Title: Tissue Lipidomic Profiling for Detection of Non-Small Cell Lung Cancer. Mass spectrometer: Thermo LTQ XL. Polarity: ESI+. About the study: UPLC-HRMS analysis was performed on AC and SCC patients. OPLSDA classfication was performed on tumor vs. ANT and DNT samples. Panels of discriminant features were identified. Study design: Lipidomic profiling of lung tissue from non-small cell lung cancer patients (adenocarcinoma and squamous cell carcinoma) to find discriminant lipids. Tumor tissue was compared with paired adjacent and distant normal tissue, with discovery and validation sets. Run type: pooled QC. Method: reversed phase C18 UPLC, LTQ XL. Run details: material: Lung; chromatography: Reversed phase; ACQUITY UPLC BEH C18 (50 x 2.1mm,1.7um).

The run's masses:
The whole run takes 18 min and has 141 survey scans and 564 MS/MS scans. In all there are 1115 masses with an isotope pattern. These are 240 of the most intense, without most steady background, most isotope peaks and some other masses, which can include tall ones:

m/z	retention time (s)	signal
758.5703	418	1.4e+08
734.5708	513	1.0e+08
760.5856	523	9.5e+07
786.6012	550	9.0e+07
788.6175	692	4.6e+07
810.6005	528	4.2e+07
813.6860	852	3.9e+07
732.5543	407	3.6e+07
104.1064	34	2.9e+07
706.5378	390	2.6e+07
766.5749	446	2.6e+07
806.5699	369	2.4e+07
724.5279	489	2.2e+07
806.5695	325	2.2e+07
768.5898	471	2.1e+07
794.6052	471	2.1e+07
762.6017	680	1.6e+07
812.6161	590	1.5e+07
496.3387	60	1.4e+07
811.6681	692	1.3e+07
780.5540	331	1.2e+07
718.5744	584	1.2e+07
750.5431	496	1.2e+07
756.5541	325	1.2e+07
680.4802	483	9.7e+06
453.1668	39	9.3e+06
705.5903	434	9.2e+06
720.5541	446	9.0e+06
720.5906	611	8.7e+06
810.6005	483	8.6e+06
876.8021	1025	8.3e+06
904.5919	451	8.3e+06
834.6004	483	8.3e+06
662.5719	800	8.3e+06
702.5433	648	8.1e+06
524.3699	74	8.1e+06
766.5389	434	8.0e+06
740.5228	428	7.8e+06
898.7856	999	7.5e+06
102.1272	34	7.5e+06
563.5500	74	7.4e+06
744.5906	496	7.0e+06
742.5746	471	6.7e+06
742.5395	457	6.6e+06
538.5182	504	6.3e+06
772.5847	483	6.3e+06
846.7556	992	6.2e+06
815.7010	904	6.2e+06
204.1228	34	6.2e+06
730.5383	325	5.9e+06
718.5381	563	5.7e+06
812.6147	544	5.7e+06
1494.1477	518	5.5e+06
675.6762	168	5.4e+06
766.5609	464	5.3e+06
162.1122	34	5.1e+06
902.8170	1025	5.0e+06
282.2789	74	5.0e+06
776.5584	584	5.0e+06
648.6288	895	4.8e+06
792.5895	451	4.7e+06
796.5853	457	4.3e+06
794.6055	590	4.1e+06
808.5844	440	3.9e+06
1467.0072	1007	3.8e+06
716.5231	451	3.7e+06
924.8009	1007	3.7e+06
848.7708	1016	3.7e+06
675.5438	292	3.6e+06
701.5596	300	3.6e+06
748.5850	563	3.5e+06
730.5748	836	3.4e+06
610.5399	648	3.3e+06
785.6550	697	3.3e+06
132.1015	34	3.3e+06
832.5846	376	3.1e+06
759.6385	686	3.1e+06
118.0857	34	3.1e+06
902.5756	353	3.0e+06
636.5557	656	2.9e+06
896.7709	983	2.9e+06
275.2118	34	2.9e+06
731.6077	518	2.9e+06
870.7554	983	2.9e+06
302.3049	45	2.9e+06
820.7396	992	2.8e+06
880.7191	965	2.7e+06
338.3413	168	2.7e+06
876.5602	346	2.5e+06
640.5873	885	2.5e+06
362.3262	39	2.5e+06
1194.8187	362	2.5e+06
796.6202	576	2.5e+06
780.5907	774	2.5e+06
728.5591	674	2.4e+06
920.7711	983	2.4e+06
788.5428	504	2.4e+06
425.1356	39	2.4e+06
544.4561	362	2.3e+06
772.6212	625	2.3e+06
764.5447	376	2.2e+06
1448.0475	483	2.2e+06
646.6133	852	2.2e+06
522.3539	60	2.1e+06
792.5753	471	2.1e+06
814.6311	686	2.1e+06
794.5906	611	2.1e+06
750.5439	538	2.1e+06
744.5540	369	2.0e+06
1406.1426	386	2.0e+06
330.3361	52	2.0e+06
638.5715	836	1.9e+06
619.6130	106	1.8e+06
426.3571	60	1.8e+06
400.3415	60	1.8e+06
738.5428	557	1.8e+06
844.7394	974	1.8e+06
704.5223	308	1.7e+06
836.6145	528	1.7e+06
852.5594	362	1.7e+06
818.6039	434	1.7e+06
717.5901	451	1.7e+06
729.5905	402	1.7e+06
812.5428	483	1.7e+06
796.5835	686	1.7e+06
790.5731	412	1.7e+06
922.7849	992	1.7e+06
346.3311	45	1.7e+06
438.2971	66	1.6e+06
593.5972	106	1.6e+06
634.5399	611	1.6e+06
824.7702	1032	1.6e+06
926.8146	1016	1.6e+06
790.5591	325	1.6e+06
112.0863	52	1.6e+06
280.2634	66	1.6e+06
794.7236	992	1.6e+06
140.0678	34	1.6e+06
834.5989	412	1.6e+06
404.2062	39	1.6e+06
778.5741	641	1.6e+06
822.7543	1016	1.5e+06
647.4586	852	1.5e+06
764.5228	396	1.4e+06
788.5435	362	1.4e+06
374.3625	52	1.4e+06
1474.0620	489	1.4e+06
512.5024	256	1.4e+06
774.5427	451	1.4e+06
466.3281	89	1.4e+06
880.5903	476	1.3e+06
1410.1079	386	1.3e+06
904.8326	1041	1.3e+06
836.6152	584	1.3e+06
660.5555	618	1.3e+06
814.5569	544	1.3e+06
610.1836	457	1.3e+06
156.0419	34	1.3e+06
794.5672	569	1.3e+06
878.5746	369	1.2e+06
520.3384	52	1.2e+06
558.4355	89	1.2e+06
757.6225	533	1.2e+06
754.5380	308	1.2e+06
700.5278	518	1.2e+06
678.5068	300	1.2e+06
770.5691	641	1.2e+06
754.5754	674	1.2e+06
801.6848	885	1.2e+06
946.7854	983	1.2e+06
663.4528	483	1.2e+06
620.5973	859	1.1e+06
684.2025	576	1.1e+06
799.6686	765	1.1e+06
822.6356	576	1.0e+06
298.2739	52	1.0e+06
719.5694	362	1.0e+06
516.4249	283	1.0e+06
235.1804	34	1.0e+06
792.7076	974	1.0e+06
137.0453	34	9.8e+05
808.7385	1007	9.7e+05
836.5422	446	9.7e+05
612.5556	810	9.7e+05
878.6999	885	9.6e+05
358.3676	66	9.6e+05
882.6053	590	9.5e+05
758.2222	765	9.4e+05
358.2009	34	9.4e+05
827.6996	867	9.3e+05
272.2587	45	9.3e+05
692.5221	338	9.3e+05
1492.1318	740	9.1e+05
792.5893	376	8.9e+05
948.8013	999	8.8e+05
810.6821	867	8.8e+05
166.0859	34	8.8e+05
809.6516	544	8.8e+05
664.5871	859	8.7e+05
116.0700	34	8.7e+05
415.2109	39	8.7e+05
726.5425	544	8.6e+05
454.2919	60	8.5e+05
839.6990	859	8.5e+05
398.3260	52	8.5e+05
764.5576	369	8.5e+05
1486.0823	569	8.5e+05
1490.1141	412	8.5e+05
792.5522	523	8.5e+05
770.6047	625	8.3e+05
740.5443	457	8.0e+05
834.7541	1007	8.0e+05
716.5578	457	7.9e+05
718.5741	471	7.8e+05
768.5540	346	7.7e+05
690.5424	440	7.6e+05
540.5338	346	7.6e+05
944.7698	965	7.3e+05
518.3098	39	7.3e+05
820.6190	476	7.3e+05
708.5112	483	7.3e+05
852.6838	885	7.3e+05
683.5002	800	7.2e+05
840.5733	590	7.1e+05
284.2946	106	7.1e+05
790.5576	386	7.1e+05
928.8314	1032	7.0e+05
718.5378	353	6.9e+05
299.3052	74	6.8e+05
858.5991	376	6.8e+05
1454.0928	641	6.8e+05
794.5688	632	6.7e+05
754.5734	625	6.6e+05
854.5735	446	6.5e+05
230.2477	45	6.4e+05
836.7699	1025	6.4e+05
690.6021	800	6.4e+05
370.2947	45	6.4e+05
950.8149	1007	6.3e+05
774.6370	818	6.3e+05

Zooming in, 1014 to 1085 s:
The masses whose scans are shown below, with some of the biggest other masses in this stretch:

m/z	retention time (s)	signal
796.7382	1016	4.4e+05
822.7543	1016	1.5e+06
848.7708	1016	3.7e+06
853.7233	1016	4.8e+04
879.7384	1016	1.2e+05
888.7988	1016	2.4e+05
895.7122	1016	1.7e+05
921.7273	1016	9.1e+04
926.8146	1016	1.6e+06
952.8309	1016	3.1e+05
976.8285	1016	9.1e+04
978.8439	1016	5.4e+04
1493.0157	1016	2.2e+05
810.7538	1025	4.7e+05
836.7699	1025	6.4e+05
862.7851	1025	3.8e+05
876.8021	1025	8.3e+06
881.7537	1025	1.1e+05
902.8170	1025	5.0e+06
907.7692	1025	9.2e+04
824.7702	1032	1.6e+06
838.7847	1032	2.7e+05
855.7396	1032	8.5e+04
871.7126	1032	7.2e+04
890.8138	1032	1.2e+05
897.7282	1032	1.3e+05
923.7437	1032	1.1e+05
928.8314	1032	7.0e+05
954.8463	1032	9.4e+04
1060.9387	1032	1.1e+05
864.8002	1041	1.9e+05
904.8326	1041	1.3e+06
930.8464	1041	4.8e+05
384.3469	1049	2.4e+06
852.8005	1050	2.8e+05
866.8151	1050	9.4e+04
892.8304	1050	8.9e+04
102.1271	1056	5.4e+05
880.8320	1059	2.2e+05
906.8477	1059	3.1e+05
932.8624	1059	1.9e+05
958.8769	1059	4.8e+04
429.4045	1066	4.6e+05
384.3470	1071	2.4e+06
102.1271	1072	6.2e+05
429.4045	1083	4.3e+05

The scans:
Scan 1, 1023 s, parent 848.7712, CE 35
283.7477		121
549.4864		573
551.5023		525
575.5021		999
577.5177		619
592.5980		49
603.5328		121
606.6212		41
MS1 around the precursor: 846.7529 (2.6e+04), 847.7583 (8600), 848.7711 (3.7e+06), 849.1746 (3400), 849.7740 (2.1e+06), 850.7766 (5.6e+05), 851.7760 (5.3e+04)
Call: [M+NH4]+ of TG 50:2, C53H98O6 (rule-based lipid annotation).
Peak assignments: 549.4864 C35H65O4+ | 551.5023 C35H67O4+ | 575.5021 C37H67O4+ | 577.5177 C37H69O4+ | 603.5328 C39H71O4+

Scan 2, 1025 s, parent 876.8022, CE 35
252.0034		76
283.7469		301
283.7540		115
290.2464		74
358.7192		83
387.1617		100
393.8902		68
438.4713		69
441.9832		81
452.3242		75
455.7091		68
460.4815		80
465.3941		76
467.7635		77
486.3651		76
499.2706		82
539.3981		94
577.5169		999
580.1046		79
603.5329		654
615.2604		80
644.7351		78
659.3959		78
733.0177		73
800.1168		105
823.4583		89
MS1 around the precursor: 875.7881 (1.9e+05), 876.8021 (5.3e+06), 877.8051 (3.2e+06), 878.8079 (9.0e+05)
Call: [M+NH4]+ of TG 52:2, C55H102O6 (rule-based lipid annotation).
Peak assignments: 290.2464 C19H32NO+ | 465.3941 C29H53O4+ | 577.5169 C37H69O4+ | 603.5329 C39H71O4+

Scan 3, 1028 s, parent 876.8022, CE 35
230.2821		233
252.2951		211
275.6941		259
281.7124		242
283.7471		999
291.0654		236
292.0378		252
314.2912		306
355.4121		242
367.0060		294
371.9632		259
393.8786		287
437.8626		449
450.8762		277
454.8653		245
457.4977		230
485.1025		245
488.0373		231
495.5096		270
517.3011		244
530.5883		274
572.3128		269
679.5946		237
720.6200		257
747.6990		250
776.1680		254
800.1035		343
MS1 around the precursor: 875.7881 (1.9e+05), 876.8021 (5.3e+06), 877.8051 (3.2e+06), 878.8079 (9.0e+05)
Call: Tentative composition C55H106NO6+. This scan alone may not settle the call. Some main peaks are unassigned, so the spectrum may be mixed.

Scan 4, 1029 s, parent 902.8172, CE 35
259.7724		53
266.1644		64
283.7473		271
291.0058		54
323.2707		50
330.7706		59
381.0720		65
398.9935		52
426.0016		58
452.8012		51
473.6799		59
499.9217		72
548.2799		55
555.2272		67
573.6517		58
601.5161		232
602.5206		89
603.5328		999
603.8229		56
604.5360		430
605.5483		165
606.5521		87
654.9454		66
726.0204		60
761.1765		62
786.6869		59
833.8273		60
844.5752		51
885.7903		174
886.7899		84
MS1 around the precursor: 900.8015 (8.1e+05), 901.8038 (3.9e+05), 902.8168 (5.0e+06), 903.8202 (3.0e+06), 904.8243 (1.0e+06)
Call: [M+NH4]+ of TG 54:3, C57H104O6 (rule-based lipid annotation).
Peak assignments: 601.5161 C39H69O4+ | 603.5328 C39H71O4+ | 605.5483 C39H73O4+ | 885.7903 C57H105O6+ (NH3 lost)

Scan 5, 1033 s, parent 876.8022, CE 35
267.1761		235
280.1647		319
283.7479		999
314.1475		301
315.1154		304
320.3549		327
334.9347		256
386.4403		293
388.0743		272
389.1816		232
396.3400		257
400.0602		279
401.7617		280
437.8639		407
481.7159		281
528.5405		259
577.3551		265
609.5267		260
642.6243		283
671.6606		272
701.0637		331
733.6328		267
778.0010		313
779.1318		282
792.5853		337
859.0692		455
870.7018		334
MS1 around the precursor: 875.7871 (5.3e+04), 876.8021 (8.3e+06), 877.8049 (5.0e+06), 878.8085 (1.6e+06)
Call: Composition C55H106NO6+; not identified further. This scan alone may not settle the call. Some main peaks are unassigned, so the spectrum may be mixed.

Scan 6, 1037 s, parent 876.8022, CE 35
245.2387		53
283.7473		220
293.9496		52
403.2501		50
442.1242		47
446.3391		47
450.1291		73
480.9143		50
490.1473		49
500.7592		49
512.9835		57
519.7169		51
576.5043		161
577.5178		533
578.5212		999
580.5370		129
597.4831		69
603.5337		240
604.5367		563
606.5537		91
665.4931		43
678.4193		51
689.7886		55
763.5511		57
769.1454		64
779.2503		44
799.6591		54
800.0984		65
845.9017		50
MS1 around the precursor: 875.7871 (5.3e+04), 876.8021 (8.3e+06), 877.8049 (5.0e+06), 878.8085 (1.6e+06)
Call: Level 3: TG 52:2 | C55H102O6 | [M+NH4]+.
Peak assignments: 577.5178 C37H69O4+ | 603.5337 C39H71O4+ | 689.7886 C49H101+

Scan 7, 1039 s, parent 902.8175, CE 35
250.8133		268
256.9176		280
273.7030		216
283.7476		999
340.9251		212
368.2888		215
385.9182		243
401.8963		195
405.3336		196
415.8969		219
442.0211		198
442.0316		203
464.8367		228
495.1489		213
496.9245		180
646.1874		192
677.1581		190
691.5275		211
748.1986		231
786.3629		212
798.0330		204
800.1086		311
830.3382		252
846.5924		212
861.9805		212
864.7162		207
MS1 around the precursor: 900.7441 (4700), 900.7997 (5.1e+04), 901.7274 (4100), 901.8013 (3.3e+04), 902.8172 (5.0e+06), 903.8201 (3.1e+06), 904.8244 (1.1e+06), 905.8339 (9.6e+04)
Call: Tentative composition C57H108NO6+. Some main peaks are unassigned, so the spectrum may be mixed.

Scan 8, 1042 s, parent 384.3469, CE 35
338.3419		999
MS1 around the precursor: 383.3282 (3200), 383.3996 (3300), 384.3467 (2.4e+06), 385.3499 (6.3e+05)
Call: Composition C23H46NO3+; not identified further. This scan alone may not settle the call.
Peak assignments: 338.3419 C22H44NO+ (CH2O2 lost)

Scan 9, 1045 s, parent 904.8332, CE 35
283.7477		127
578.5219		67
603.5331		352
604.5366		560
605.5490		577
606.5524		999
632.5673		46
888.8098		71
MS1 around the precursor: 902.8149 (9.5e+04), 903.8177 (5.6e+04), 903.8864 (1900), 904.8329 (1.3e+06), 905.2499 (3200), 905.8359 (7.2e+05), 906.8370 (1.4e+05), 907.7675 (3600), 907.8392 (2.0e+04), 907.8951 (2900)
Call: Lipid: TG 54:2 (C57H106O6, [M+NH4]+). Only the total of carbons and double bonds is known.
Peak assignments: 603.5331 C39H71O4+ | 605.5490 C39H73O4+

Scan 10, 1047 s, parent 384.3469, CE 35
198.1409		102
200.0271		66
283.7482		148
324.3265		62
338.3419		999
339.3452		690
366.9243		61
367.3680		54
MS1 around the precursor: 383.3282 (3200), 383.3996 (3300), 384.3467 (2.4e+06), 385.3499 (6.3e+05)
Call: Composition C23H46NO3+; not identified further.
Peak assignments: 324.3265 C21H42NO+ (C2H4O2 lost) | 338.3419 C22H44NO+ (CH2O2 lost)

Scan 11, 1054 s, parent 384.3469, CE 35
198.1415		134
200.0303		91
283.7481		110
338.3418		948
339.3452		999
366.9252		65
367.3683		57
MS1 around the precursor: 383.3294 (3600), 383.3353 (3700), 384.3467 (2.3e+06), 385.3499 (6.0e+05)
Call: Tentative composition C23H46NO3+. Some main peaks are unassigned, so the spectrum may be mixed.

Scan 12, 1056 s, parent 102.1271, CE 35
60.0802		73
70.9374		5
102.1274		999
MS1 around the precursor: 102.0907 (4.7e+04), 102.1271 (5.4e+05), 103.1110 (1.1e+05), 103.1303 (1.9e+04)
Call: Composition C6H16N+; not identified further.
Peak assignments: 60.0802 C3H10N+ (C3H6 lost) | 102.1274 precursor

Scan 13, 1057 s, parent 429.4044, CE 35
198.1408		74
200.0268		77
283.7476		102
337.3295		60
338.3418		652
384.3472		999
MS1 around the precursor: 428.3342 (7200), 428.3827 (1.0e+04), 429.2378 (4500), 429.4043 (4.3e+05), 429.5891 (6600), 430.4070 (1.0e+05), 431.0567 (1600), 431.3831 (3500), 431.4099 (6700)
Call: Losses from the precursor: C2H7N to 384.3472, C3H9NO2 to 338.3418. Candidate ion formulas, none certain: C25H53N2O3+ 0.57. Top candidate: [M+H]+ of C25H52N2O3. Under C25H53N2O3+: fragment formulas: 384.3472 C23H46NO3+, 338.3418 C22H44NO+. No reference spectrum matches.

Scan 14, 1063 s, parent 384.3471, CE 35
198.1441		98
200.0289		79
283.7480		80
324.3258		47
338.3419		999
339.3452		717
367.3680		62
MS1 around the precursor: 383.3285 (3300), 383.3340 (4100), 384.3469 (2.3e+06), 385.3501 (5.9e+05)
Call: Composition C23H46NO3+; not identified further.
Peak assignments: 324.3258 C21H42NO+ (C2H4O2 lost) | 338.3419 C22H44NO+ (CH2O2 lost)

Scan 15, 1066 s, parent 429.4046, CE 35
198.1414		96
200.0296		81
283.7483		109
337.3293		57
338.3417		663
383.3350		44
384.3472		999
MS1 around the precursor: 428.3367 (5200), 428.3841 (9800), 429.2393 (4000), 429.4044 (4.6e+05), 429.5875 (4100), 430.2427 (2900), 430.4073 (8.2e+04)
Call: Losses from the precursor: C2H7N to 384.3472, C3H9NO2 to 338.3417. Candidate ion formulas, none certain: C25H53N2O3+ 0.20. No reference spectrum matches.

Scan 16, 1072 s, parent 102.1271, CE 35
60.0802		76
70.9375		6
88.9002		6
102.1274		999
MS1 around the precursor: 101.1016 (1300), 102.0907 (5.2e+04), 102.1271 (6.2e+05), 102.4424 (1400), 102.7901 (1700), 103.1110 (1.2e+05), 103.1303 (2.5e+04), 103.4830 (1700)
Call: Composition C6H16N+; not identified further.
Peak assignments: 60.0802 C3H10N+ (C3H6 lost) | 102.1274 precursor

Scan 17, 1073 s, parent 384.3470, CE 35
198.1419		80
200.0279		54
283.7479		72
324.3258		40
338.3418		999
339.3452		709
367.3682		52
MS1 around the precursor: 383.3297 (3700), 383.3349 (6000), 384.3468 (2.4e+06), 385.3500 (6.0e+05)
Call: Composition C23H46NO3+; not identified further.
Peak assignments: 324.3258 C21H42NO+ (C2H4O2 lost) | 338.3418 C22H44NO+ (CH2O2 lost)

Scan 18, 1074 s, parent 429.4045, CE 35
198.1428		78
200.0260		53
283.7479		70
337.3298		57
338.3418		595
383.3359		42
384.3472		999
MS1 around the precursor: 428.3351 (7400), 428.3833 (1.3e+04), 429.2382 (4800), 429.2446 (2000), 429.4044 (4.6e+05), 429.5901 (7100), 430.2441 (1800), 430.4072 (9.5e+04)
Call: Losses from the precursor: C2H7N to 384.3472, C3H9NO2 to 338.3418. Candidate ion formulas, none certain: C25H53N2O3+ 0.53. Top candidate: [M+H]+ of C25H52N2O3. Under C25H53N2O3+: fragment formulas: 384.3472 C23H46NO3+, 338.3418 C22H44NO+. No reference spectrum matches.

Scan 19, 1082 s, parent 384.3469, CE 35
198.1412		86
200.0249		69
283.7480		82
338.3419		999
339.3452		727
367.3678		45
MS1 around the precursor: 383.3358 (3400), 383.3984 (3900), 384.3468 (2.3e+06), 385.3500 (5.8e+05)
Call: Composition C23H46NO3+; not identified further.
Peak assignments: 338.3419 C22H44NO+ (CH2O2 lost)

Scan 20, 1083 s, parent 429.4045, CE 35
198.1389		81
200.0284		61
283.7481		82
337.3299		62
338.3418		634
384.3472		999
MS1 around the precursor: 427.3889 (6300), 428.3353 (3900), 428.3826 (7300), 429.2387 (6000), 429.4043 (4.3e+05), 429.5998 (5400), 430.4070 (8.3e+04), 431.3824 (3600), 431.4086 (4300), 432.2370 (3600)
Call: Losses from the precursor: C2H7N to 384.3472, C3H9NO2 to 338.3418. Candidate ion formulas, none certain: C25H53N2O3+ 0.40. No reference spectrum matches.

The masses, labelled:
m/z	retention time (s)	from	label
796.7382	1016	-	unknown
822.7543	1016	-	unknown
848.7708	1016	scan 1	TG 50:2, C53H98O6 [M+NH4]+
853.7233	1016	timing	probably [M+Na]+ of the molecule that gives 848.7708 (TG 50:2)
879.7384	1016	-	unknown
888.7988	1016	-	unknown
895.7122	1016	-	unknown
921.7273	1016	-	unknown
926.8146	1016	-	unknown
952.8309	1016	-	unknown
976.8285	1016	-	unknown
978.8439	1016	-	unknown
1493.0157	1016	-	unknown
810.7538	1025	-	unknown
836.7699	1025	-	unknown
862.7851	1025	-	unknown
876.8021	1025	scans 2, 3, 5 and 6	TG 52:2, C55H102O6 [M+NH4]+
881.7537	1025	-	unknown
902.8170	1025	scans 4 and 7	TG 54:3, C57H104O6 [M+NH4]+
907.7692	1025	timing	probably [M+Na]+ of the molecule that gives 902.8170 (TG 54:3)
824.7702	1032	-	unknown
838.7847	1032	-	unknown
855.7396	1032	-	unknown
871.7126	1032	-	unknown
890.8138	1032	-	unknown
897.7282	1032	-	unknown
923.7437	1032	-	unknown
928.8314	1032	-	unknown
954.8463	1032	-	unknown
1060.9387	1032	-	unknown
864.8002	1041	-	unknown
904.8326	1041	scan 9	TG 54:2, C57H106O6 [M+NH4]+
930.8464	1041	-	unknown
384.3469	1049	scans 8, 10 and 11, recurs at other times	probably C23H46NO3+ (perhaps background, or a peak's tail)
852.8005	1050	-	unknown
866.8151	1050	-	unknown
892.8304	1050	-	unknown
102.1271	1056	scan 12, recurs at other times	C6H16N+ (perhaps background, or a peak's tail)
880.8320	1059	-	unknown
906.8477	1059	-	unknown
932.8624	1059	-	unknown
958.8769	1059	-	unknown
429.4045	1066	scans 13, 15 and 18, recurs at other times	unknown (perhaps background, or a peak's tail)
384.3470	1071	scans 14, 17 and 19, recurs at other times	C23H46NO3+ (perhaps background, or a peak's tail)
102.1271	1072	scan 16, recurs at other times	C6H16N+ (perhaps background, or a peak's tail)
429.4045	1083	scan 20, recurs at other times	unknown (perhaps background, or a peak's tail)

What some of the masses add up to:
- At 1016 s, 2 masses probably come from one molecule, TG 50:2 (C53H98O6): 848.7708 [M+NH4]+ and 853.7233 [M+Na]+.
- At 1025 s, 2 masses probably come from one molecule, TG 54:3 (C57H104O6): 902.8170 [M+NH4]+ and 907.7692 [M+Na]+.